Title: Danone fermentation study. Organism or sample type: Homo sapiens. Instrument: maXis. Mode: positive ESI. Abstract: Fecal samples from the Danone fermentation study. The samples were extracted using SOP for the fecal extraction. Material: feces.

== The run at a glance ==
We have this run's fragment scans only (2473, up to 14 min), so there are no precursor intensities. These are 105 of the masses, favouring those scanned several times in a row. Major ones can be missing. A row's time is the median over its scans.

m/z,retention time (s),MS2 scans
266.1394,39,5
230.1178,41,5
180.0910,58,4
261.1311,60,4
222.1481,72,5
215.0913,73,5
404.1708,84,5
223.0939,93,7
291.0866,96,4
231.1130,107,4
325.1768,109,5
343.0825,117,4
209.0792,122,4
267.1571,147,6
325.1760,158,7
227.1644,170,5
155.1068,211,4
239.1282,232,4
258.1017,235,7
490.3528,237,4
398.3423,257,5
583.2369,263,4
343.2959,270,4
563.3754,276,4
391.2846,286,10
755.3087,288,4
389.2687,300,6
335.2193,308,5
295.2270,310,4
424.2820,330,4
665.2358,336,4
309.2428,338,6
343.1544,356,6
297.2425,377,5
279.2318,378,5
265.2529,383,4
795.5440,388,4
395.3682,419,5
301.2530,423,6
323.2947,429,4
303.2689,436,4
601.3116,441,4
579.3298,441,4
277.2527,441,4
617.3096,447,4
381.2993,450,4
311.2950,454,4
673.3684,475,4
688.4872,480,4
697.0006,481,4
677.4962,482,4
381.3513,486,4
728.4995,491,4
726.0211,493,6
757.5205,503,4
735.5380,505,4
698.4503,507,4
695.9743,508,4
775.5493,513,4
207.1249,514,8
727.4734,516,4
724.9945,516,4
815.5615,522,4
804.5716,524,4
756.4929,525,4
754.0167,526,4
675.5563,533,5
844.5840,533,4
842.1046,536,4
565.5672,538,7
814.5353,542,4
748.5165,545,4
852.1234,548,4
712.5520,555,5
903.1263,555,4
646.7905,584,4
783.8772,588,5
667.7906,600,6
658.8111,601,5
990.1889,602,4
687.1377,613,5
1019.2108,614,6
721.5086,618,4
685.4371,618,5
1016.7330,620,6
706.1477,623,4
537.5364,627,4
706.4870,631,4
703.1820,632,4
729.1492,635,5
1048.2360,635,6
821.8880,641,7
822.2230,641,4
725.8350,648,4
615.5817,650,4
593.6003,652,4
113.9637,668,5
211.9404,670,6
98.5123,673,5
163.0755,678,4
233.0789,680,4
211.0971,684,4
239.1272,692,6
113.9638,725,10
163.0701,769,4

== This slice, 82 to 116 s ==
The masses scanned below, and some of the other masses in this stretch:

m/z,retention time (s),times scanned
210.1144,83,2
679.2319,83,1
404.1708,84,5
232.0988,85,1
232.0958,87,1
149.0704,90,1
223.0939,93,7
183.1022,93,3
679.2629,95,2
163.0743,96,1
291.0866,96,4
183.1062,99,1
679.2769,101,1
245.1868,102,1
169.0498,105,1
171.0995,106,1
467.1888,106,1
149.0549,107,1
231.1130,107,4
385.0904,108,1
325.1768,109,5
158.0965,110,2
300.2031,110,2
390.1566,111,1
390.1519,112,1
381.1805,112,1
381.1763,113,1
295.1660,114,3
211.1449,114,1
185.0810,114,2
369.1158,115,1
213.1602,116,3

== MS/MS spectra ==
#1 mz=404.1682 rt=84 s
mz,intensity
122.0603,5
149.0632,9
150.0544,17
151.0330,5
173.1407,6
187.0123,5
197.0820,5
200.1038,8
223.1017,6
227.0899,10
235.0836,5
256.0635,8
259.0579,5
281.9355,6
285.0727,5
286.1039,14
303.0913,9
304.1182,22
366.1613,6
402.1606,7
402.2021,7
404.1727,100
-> By mass alone: 122.0603 C7H8NO+.

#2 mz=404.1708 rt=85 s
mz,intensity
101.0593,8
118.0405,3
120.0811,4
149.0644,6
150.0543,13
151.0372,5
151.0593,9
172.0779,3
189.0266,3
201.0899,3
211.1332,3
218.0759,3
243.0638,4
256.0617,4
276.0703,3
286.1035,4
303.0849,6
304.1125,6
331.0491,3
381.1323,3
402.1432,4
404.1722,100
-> Tentative composition C21H26NO7+.

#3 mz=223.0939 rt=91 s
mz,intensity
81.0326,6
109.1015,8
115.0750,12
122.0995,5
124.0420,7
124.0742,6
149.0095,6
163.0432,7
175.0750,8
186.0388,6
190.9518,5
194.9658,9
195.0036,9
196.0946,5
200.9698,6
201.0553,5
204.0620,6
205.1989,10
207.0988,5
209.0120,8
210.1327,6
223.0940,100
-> Tentative composition C10H16NaO4+. This scan alone may not settle the call.

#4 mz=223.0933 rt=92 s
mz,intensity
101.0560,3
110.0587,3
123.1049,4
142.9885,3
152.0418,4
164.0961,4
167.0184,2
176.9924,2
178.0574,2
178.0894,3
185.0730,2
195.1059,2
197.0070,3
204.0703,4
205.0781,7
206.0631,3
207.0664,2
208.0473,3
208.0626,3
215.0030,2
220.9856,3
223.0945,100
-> Tentative composition C10H16NaO4+. This scan alone may not settle the call.

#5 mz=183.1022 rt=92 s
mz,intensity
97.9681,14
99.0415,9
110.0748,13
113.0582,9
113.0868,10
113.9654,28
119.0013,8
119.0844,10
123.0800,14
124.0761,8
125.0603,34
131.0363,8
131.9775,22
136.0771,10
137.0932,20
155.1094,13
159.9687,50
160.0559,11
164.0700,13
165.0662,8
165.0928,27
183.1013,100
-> Composition C10H15O3+; not identified further. This scan alone may not settle the call.

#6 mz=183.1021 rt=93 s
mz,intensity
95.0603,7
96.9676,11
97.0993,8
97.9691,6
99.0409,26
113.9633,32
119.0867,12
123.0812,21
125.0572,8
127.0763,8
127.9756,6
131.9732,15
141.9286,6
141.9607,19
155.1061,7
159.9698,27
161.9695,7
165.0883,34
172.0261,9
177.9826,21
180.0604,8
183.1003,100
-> Composition C10H15O3+; not identified further. This scan alone may not settle the call.

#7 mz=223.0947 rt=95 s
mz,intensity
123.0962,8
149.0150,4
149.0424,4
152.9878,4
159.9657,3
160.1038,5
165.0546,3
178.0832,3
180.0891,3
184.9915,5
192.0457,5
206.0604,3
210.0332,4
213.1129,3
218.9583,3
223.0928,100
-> Tentative composition C10H16NaO4+. This scan alone may not settle the call.

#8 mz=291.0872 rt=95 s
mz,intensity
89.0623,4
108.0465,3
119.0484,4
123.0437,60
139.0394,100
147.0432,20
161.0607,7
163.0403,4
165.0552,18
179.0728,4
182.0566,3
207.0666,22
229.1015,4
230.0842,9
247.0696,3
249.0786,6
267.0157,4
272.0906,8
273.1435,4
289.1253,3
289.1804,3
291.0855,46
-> Tentatively epicatechin, Oc1cc(O)c2c(c1)OC(c1ccc(O)c(O)c1)C(O)C2 or a related isomer (C15H14O6, [M+H]+). This scan alone may not settle the call.
Structure candidates for C15H14O6 [M+H]+, most likely first: epicatechin, Oc1cc(O)c2c(c1)OC(c1ccc(O)c(O)c1)C(O)C2 0.32; 3`,4,4`,5,7-Pentahydroxyflavan, Oc1cc(O)c2c(c1)OC(c1ccc(O)c(O)c1)CC2O 0.04; none of these 0.64
Peak formulas, by exact mass: 291.0855 = C15H15O6+ precursor; 165.0552 = C9H9O3+; 161.0607 = C10H9O2+; 147.0432 = C9H7O2+; 139.0394 = C7H7O3+; 123.0437 = C7H7O2+; 119.0484 = C8H7O+

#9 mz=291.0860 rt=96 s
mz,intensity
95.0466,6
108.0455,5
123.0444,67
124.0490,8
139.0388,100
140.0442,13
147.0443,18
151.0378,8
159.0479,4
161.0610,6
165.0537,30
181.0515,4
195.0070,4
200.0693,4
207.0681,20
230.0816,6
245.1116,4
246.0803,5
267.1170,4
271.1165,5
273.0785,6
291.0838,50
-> Composition C15H15O6+; not identified further. This scan alone may not settle the call.
Structure candidates for C15H14O6 [M+H]+, most likely first: epicatechin, Oc1cc(O)c2c(c1)OC(c1ccc(O)c(O)c1)C(O)C2 0.24; 3`,4,4`,5,7-Pentahydroxyflavan, Oc1cc(O)c2c(c1)OC(c1ccc(O)c(O)c1)CC2O 0.05; none of these 0.71
Peak formulas, by exact mass: 291.0838 = C15H15O6+ precursor; 147.0443 = C9H7O2+; 139.0388 = C7H7O3+; 123.0444 = C7H7O2+

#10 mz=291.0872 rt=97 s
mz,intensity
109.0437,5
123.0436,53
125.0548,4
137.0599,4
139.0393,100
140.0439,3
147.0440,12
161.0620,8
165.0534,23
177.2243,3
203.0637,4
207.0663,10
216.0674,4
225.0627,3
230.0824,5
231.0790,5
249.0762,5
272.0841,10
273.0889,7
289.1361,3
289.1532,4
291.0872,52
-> Composition C15H15O6+; not identified further. This scan alone may not settle the call.
Structure candidates for C15H14O6 [M+H]+, most likely first: epicatechin, Oc1cc(O)c2c(c1)OC(c1ccc(O)c(O)c1)C(O)C2 0.24; none of these 0.76
Peak formulas, by exact mass: 291.0872 = C15H15O6+ precursor; 249.0762 = C13H13O5+ (C2H2O lost); 147.0440 = C9H7O2+; 139.0393 = C7H7O3+; 123.0436 = C7H7O2+

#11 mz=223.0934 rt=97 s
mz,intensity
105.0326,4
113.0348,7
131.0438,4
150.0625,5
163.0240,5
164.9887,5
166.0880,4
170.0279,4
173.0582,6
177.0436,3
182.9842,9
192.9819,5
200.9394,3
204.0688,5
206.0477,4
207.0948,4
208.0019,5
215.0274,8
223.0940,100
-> Tentative composition C10H16NaO4+. This scan alone may not settle the call.

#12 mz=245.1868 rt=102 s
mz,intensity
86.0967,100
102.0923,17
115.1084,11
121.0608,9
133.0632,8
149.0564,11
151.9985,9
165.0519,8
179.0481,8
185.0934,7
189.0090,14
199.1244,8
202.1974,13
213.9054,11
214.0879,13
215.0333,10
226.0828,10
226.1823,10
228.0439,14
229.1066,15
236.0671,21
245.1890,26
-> Composition C12H25N2O3+; not identified further. This scan alone may not settle the call.

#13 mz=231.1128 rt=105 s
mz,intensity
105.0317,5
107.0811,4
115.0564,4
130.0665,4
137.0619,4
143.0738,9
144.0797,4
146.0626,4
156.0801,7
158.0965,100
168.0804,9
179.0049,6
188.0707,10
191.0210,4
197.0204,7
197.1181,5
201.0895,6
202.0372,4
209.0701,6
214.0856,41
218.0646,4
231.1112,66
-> Losses from the precursor: NH3 to 214.0856. Candidate ion formulas, none certain: C13H15N2O2+ 0.80. Top candidate: [M+H]+ of C13H14N2O2. Assuming C13H15N2O2+: fragment formulas: 214.0856 C13H12NO2+, 188.0707 C11H10NO2+, 168.0804 C12H10N+, 158.0965 C11H12N+, 156.0801 C11H10N+. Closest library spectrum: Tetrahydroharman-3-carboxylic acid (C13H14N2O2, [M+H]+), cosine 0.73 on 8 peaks; too weak to name it.

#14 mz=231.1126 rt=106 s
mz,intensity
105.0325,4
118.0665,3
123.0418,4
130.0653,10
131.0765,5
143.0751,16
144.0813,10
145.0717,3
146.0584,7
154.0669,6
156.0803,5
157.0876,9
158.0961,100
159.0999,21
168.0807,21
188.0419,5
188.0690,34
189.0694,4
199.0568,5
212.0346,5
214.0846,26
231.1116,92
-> [M+H]+ of C13H14N2O2, probably Tetrahydroharman-3-carboxylic acid, CC1NC(C(=O)O)Cc2c1[nH]c1ccccc21. Class: Harmala alkaloids. This scan alone may not settle the call.
Structure candidates for C13H14N2O2 [M+H]+, most likely first: Tetrahydroharman-3-carboxylic acid, CC1NC(C(=O)O)Cc2c1[nH]c1ccccc21 0.80; none of these 0.20
Peak formulas, by exact mass: 231.1116 = C13H15N2O2+ precursor; 168.0807 = C12H10N+ (CH5NO2 lost); 158.0961 = C11H12N+ (C2H3NO2 lost); 156.0803 = C11H10N+ (C2H5NO2 lost); 144.0813 = C10H10N+ (C3H5NO2 lost); 130.0653 = C9H8N+ indolylmethyl (quinolinium)

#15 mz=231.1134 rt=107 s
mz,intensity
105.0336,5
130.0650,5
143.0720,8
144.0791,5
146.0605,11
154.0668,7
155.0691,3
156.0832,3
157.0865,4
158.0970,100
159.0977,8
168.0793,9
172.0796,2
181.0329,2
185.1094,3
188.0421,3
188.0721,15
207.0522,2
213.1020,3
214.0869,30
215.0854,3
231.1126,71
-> [M+H]+ of C13H14N2O2, probably Tetrahydroharman-3-carboxylic acid, CC1NC(C(=O)O)Cc2c1[nH]c1ccccc21. Class: Harmala alkaloids. This scan alone may not settle the call.
Structure candidates for C13H14N2O2 [M+H]+, most likely first: Tetrahydroharman-3-carboxylic acid, CC1NC(C(=O)O)Cc2c1[nH]c1ccccc21 0.79; none of these 0.21
Peak formulas, by exact mass: 231.1126 = C13H15N2O2+ precursor; 214.0869 = C13H12NO2+ (NH3 lost); 158.0970 = C11H12N+ (C2H3NO2 lost); 146.0605 = C9H8NO+ (C4H7NO lost); 130.0650 = C9H8N+ indolylmethyl (quinolinium); 105.0336 = C7H5O+

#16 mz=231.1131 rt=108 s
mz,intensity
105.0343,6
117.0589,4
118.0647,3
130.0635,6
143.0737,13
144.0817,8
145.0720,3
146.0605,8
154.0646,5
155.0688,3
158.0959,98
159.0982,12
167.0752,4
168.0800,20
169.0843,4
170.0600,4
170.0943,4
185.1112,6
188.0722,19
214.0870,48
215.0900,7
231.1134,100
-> [M+H]+ of C13H14N2O2, probably Tetrahydroharman-3-carboxylic acid, CC1NC(C(=O)O)Cc2c1[nH]c1ccccc21. Class: Harmala alkaloids. This scan alone may not settle the call.
Structure candidates for C13H14N2O2 [M+H]+, most likely first: Tetrahydroharman-3-carboxylic acid, CC1NC(C(=O)O)Cc2c1[nH]c1ccccc21 0.78; none of these 0.22
Peak formulas, by exact mass: 231.1134 = C13H15N2O2+ precursor; 214.0870 = C13H12NO2+ (NH3 lost); 168.0800 = C12H10N+ (CH5NO2 lost); 158.0959 = C11H12N+ (C2H3NO2 lost); 154.0646 = C11H8N+ (C2H7NO2 lost); 146.0605 = C9H8NO+ (C4H7NO lost); 144.0817 = C10H10N+ (C3H5NO2 lost); 143.0737 = C10H9N+•; 105.0343 = C7H5O+

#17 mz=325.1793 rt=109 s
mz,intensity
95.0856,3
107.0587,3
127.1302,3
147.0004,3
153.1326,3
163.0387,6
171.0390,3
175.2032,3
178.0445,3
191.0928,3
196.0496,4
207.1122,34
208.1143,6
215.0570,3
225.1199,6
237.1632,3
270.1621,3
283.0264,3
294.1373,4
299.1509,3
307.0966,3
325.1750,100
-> Losses from the precursor: CH5N to 294.1373. By mass alone: 95.0856 C7H11+.

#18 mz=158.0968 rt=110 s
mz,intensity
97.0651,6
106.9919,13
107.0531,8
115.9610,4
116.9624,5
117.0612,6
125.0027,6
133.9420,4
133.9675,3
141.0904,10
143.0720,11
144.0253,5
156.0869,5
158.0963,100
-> Composition C11H12N+; not identified further. This scan alone may not settle the call.

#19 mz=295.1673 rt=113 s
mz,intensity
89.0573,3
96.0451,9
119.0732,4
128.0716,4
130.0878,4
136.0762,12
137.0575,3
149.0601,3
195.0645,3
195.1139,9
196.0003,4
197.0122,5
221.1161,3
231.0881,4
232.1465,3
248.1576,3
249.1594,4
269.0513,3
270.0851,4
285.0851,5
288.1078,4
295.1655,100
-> By mass alone: 136.0762 C8H10NO+.

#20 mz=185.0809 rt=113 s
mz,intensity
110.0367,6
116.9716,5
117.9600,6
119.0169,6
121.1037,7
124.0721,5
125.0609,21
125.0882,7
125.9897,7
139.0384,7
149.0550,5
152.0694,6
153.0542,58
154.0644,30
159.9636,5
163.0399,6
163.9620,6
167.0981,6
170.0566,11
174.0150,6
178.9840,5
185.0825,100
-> Losses from the precursor: CH4O to 153.0542, C2H6O to 139.0384, C2H4O2 to 125.0609.

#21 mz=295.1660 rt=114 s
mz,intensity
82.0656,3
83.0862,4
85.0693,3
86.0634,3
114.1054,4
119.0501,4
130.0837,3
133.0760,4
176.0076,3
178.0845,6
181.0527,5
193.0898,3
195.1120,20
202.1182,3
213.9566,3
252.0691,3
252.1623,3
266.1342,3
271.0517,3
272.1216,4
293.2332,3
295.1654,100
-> Composition C15H23N2O4+; not identified further. This scan alone may not settle the call.

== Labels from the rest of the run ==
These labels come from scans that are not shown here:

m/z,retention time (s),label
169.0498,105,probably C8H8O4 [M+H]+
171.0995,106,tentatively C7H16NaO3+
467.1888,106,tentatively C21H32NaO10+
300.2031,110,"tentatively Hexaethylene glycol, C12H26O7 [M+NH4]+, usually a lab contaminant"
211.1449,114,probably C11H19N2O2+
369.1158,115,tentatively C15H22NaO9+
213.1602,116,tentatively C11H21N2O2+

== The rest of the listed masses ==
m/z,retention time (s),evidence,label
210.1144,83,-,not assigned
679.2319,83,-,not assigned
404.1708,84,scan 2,tentatively C21H26NO7+
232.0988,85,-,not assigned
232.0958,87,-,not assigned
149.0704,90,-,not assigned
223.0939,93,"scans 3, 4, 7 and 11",tentatively C10H16NaO4+
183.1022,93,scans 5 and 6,probably C10H15O3+
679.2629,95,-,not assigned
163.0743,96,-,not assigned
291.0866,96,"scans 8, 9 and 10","tentatively epicatechin or an isomer, C15H14O6 [M+H]+"
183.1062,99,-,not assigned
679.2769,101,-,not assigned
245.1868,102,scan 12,probably C12H25N2O3+
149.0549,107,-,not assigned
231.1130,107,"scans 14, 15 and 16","likely Tetrahydroharman-3-carboxylic acid, C13H14N2O2 [M+H]+"
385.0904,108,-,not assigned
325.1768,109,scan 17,not assigned
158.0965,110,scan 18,probably C11H12N+
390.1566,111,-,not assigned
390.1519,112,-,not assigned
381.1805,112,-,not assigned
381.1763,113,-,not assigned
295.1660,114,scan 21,probably C15H23N2O4+
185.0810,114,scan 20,not assigned